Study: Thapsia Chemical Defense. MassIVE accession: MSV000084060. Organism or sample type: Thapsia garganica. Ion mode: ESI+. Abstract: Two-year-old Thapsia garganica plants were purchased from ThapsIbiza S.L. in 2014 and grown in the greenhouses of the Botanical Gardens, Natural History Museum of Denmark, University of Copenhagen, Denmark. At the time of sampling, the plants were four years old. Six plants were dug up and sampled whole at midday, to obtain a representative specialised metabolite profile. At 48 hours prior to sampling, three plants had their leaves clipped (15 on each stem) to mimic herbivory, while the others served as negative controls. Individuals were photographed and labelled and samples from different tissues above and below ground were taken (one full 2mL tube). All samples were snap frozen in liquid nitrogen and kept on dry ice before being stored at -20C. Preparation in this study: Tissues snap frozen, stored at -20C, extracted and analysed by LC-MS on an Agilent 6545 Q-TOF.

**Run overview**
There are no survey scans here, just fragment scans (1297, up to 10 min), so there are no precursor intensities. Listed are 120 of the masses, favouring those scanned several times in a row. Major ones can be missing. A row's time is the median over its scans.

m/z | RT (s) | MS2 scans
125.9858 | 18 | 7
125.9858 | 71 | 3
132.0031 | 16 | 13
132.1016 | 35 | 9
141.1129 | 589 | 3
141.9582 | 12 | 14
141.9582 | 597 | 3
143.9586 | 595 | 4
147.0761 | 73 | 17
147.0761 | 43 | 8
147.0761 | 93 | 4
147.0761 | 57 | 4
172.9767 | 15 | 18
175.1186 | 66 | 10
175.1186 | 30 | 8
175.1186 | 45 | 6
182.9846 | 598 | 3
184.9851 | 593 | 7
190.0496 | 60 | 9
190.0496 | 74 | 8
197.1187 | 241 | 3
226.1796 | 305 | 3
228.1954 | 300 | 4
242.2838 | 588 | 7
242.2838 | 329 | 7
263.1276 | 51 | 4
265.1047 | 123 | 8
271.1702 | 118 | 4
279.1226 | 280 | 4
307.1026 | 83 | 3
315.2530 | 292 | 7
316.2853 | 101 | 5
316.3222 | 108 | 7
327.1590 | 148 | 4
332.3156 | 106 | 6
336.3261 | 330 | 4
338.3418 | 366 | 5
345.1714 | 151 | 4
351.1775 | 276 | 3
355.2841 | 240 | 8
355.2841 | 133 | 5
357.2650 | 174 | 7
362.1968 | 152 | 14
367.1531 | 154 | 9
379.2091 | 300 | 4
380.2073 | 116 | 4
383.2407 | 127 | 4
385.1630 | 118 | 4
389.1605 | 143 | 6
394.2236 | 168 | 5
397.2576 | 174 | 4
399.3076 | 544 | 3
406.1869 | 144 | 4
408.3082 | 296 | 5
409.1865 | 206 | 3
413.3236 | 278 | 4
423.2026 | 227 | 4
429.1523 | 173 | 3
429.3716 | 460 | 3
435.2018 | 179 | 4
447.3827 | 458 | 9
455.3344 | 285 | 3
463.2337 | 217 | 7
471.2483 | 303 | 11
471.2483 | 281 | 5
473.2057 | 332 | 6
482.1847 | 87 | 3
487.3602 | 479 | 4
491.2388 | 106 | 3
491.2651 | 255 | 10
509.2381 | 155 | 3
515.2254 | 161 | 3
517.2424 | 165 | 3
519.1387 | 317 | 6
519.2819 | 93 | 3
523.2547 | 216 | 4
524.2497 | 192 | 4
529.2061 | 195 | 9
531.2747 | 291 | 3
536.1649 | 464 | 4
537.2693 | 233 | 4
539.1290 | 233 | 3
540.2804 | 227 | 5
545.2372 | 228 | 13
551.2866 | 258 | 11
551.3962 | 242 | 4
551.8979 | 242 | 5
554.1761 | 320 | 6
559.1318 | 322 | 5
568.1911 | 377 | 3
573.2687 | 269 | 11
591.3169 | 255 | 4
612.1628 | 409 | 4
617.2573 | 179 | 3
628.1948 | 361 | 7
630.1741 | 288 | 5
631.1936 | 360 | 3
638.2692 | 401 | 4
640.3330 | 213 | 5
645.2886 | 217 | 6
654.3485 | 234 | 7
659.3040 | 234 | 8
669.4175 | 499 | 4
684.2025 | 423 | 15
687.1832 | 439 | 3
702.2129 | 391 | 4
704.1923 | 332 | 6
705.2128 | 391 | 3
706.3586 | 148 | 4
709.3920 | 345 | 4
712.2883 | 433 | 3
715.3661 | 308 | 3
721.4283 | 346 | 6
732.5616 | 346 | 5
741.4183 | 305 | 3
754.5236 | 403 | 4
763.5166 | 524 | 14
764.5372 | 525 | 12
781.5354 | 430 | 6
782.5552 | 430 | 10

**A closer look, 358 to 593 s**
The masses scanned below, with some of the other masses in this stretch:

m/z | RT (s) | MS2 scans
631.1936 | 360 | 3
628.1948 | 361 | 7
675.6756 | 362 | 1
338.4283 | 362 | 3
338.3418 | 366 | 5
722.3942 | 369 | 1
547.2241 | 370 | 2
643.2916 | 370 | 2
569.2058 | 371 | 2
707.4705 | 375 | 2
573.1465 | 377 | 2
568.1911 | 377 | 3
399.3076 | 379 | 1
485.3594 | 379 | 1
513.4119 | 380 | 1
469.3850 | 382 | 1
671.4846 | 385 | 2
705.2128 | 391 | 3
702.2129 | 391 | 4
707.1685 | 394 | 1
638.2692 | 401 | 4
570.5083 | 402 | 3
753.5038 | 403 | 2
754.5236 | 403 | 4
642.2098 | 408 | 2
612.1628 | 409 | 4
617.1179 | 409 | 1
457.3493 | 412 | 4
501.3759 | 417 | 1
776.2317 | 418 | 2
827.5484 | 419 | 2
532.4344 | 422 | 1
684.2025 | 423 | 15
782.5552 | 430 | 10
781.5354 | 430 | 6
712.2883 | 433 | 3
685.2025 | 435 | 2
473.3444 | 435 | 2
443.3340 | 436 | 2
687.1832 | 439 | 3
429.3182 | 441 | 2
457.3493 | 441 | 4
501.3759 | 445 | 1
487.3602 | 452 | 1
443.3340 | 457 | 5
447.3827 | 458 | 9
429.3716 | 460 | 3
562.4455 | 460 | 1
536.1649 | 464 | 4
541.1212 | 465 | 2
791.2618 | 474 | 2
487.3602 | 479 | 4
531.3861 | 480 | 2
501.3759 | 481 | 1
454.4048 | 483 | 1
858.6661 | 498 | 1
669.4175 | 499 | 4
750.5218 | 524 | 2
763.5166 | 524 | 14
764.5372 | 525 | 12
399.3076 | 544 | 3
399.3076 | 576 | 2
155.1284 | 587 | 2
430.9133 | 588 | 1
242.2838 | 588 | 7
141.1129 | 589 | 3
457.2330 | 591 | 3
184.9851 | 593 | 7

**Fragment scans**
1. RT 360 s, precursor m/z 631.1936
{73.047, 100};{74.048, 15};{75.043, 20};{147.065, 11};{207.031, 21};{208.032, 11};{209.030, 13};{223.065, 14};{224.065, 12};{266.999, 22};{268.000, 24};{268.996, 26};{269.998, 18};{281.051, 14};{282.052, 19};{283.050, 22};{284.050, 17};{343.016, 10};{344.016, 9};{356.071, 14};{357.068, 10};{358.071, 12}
Reads as siloxane background ion.

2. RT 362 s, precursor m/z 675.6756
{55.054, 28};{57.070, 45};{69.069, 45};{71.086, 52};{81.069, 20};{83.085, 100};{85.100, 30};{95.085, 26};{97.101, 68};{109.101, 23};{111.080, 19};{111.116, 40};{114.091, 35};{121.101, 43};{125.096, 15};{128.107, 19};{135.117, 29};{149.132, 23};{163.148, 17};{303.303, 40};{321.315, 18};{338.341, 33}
The ion is C44H87N2O2+.
Assigned peaks: m/z 55.054 C4H7+; m/z 57.070 C4H9+; m/z 69.069 C5H9+; m/z 71.086 C5H11+; m/z 81.069 C6H9+; m/z 83.085 C6H11+; m/z 85.100 C6H13+; m/z 95.085 C7H11+; m/z 97.101 C7H13+; m/z 109.101 C8H13+; m/z 111.080 C7H11O+; m/z 111.116 C8H15+; m/z 114.091 C6H12NO+; m/z 121.101 C9H13+; m/z 125.096 C8H13O+; m/z 128.107 C7H14NO+; m/z 135.117 C10H15+; m/z 149.132 C11H17+; m/z 163.148 C12H19+; m/z 303.303 C22H39+; m/z 321.315 C22H41O+; m/z 338.341 C22H44NO+

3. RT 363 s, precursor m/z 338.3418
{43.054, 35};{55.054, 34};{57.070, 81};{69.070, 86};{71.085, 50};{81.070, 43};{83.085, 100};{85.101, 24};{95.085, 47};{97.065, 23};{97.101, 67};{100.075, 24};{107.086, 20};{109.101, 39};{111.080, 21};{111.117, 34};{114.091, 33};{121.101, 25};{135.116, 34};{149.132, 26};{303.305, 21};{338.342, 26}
The ion is C22H44NO+. Likely class: Fatty Acyls.
Assigned peaks: m/z 43.054 C3H7+; m/z 55.054 C4H7+; m/z 57.070 C4H9+; m/z 69.070 C5H9+; m/z 71.085 C5H11+; m/z 81.070 C6H9+; m/z 83.085 C6H11+; m/z 85.101 C6H13+; m/z 95.085 C7H11+; m/z 97.065 C6H9O+; m/z 97.101 C7H13+; m/z 100.075 C5H10NO+; m/z 107.086 C8H11+; m/z 109.101 C8H13+; m/z 111.080 C7H11O+; m/z 111.117 C8H15+; m/z 114.091 C6H12NO+; m/z 121.101 C9H13+; m/z 135.116 C10H15+; m/z 149.132 C11H17+; m/z 303.305 C22H39+ loss of H2O + NH3; m/z 338.342 C22H44NO+ precursor

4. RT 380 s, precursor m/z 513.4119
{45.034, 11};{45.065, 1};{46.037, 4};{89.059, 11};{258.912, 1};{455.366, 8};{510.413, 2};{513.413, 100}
Small ions: 89.059 C4H9O2+, 45.034 C2H5O+. No formula scored well. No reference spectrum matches.

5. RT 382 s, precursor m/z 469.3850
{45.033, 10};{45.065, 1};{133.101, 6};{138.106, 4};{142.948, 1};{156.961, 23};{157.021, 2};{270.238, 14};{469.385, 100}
Small ions: 133.101 C10H13+, 45.033 C2H5O+. No formula scored well. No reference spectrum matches.

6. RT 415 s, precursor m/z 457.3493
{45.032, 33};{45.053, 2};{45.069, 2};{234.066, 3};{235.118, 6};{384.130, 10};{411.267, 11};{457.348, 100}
Ion formula probably C24H50NaO6+. This scan alone may not settle the call.

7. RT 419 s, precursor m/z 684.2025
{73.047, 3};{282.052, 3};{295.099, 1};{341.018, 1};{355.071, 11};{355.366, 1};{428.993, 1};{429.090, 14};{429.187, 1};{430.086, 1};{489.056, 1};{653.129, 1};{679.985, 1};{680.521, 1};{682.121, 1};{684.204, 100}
Reads as siloxane background ion. This scan alone may not settle the call.

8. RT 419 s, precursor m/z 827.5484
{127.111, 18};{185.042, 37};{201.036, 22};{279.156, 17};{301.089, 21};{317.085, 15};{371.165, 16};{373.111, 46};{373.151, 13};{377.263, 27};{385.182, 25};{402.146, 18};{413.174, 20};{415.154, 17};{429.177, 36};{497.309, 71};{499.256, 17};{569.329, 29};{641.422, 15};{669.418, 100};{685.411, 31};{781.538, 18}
No formula scored well. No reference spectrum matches.

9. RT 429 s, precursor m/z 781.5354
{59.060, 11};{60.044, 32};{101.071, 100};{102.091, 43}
Small ions: 101.071 C4H9N2O+, 60.044 C2H6NO+, 59.060 C2H7N2+. No formula scored well. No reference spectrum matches.

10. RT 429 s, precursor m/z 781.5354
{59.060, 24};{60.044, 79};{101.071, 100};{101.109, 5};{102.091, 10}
Small ions: 101.071 C4H9N2O+, 60.044 C2H6NO+, 59.060 C2H7N2+. No formula scored well. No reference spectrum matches.

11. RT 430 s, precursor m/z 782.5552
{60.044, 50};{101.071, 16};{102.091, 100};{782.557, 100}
Small ions: 102.091 C5H12NO+, 101.071 C4H9N2O+, 60.044 C2H6NO+. No formula scored well. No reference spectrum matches.

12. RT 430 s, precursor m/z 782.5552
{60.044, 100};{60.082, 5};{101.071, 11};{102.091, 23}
Small ions: 102.091 C5H12NO+, 101.071 C4H9N2O+, 60.044 C2H6NO+. No formula scored well. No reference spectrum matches.

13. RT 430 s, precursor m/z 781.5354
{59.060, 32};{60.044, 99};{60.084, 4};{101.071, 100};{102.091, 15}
Small ions: 102.091 C5H12NO+, 101.071 C4H9N2O+, 60.044 C2H6NO+, 59.060 C2H7N2+. No formula scored well. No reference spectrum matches.

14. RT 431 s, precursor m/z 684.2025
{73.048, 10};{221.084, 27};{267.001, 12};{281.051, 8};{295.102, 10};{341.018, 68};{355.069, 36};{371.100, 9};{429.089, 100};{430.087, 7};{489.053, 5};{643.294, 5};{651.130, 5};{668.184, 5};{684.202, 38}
Reads as siloxane background ion.

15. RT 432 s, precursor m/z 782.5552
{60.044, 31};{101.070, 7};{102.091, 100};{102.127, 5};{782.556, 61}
Small ions: 102.127 C6H16N+, 102.091 C5H12NO+, 101.070 C4H9N2O+, 60.044 C2H6NO+. No formula scored well. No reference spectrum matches.

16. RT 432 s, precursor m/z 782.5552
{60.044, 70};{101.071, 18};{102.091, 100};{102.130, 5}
Small ions: 102.091 C5H12NO+, 101.071 C4H9N2O+, 60.044 C2H6NO+. No formula scored well. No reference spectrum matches.

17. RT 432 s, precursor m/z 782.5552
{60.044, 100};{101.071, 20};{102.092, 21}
Small ions: 102.092 C5H12NO+, 101.071 C4H9N2O+, 60.044 C2H6NO+. No formula scored well. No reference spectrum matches.

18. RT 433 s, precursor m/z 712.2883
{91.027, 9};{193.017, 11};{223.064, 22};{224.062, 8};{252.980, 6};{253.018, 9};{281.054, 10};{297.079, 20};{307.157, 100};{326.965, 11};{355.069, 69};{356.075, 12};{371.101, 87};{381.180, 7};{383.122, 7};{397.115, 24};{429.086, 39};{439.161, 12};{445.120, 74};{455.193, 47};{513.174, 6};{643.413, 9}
Reads as siloxane background ion. This scan alone may not settle the call.

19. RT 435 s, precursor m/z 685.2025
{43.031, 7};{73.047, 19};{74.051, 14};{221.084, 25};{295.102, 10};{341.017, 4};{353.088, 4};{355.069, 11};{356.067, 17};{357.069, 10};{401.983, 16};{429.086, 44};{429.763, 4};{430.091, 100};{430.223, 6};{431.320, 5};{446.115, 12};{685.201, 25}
Reads as siloxane background ion. This scan alone may not settle the call.

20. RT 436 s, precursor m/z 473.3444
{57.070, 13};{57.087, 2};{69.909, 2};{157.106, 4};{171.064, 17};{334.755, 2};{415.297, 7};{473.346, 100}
Ion formula probably C24H50NaO7+. This scan alone may not settle the call.
Assigned peaks: m/z 57.070 C4H9+; m/z 171.064 C8H11O4+; m/z 473.346 C24H50NaO7+ precursor
Possible structures for C24H50O7 [M+Na]+ (probability): Hexaethylene glycol monododecyl ether, CCCCCCCCCCCCOCCOCCOCCOCCOCCOCCO 0.29; not listed 0.71

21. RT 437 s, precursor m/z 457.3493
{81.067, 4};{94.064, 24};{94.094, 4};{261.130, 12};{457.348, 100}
C24H50NaO6+; most likely C24H50O6 as [M+Na]+. No structure assigned.

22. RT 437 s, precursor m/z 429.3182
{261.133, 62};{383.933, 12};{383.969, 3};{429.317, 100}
Ion formula probably C22H46NaO6+. This scan alone may not settle the call.

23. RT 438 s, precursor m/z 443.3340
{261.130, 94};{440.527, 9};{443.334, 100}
Ion formula probably C23H48NaO6+. Likely class: Organooxygen compounds.
Assigned peaks: m/z 261.130 C10H22NaO6+; m/z 443.334 C23H48NaO6+ precursor
Possible structures for C23H48O6 [M+Na]+ (probability): 2-[2-[2-[2-(2-tridecoxyethoxy)ethoxy]ethoxy]ethoxy]ethanol, CCCCCCCCCCCCCOCCOCCOCCOCCOCCO 0.24; CC(C)CCCCCCCCCCOCCOCCOCCOCCOCCO 0.04; not listed 0.72

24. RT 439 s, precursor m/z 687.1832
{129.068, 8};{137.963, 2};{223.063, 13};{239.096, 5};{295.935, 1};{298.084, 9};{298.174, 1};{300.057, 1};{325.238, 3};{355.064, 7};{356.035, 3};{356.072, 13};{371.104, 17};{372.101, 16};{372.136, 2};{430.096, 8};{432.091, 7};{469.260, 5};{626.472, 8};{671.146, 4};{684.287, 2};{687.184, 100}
Reads as siloxane background ion. This scan alone may not settle the call.

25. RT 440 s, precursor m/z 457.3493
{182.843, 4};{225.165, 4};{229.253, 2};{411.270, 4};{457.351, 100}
Ion formula probably C24H50NaO6+. This scan alone may not settle the call.

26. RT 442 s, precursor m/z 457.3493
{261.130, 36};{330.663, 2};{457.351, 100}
Ion formula probably C24H50NaO6+. Likely class: Organooxygen compounds.
Assigned peaks: m/z 261.130 C10H22NaO6+; m/z 457.351 C24H50NaO6+ precursor
Possible structures for C24H50O6 [M+Na]+ (probability): CCCCCCCCCCCCCCOCCOCCOCCOCCOCCO 0.35; not listed 0.65

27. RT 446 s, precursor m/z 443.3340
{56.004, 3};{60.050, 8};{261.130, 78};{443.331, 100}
Ion formula probably C23H48NaO6+.
Assigned peaks: m/z 261.130 C10H22NaO6+; m/z 443.331 C23H48NaO6+ precursor
Possible structures for C23H48O6 [M+Na]+ (probability): 2-[2-[2-[2-(2-tridecoxyethoxy)ethoxy]ethoxy]ethoxy]ethanol, CCCCCCCCCCCCCOCCOCCOCCOCCOCCO 0.27; CC(C)CCCCCCCCCCOCCOCCOCCOCCOCCO 0.06; CCCCCCCCCC(CCC)OCCOCCOCCOCCOCCO 0.03; not listed 0.64

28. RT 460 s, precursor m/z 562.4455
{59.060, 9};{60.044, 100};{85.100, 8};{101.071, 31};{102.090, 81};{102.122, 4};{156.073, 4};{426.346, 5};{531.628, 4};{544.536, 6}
Small ions: 101.071 C4H9N2O+, 60.044 C2H6NO+, 59.060 C2H7N2+. No formula scored well. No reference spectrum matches.

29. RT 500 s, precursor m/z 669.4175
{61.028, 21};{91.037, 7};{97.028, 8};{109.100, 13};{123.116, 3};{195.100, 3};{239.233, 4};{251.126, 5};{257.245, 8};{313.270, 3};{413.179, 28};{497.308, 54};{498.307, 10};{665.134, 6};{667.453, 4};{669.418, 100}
Small ions: 123.116 C9H15+, 109.100 C8H13+, 61.028 C2H5O2+. No formula scored well. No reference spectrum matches.

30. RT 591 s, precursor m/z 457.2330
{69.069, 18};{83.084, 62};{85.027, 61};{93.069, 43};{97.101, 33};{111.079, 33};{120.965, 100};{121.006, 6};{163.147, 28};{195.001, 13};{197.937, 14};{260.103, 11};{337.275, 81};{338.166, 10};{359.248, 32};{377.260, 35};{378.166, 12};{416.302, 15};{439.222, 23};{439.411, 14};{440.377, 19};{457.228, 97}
Mass differences fit H2O to 439.222. Small ions: 163.147 C12H19+, 97.101 C7H13+, 85.027 C4H5O2+. No formula scored well. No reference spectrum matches.

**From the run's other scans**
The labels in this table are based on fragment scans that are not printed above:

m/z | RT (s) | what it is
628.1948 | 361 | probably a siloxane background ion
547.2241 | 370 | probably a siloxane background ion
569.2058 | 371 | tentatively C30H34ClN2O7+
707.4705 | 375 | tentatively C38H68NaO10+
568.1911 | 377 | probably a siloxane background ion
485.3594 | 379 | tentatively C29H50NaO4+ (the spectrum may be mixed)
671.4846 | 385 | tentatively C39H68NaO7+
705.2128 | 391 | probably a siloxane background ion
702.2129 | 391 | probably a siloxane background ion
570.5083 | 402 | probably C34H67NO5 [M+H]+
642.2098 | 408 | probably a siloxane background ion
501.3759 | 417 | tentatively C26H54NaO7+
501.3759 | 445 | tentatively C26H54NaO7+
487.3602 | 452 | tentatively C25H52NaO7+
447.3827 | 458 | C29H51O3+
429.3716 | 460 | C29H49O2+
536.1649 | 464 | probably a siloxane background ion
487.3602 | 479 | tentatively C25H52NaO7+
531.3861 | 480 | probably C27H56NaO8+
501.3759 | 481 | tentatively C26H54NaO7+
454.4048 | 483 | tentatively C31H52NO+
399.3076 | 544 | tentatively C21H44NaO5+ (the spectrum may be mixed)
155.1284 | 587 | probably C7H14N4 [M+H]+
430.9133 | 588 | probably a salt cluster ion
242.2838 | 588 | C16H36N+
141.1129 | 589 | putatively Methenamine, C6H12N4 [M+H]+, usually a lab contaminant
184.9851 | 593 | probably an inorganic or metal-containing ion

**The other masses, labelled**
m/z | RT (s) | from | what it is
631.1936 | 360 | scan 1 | probably a siloxane background ion
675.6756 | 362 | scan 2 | C44H87N2O2+
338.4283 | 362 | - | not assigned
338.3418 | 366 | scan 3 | C22H44NO+
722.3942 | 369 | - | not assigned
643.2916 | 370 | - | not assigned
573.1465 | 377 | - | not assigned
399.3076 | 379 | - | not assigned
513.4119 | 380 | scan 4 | not assigned
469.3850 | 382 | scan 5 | not assigned
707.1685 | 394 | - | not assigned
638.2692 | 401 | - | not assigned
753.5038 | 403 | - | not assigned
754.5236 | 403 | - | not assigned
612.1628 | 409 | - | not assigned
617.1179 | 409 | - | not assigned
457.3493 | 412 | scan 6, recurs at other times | tentatively C24H50NaO6+ (perhaps background, or a peak's tail)
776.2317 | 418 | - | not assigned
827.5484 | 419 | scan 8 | not assigned
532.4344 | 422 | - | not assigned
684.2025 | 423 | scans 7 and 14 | probably a siloxane background ion
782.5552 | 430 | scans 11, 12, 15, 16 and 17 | not assigned
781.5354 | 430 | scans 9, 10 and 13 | not assigned
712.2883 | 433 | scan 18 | probably a siloxane background ion
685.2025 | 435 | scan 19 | probably a siloxane background ion
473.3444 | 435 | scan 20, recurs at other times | tentatively C24H50NaO7+ (perhaps background, or a peak's tail)
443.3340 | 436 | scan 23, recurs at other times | tentatively C23H48NaO6+ (perhaps background, or a peak's tail)
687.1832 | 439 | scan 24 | probably a siloxane background ion
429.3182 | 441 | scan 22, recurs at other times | tentatively C22H46NaO6+ (perhaps background, or a peak's tail)
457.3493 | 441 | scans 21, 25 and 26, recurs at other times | probably C24H50O6 [M+Na]+ (perhaps background, or a peak's tail)
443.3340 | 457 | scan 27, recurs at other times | tentatively C23H48NaO6+ (perhaps background, or a peak's tail)
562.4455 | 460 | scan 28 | not assigned
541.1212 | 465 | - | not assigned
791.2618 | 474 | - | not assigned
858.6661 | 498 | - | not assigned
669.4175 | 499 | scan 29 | not assigned
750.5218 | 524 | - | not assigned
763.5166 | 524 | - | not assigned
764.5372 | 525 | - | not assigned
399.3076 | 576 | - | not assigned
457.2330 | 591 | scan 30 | not assigned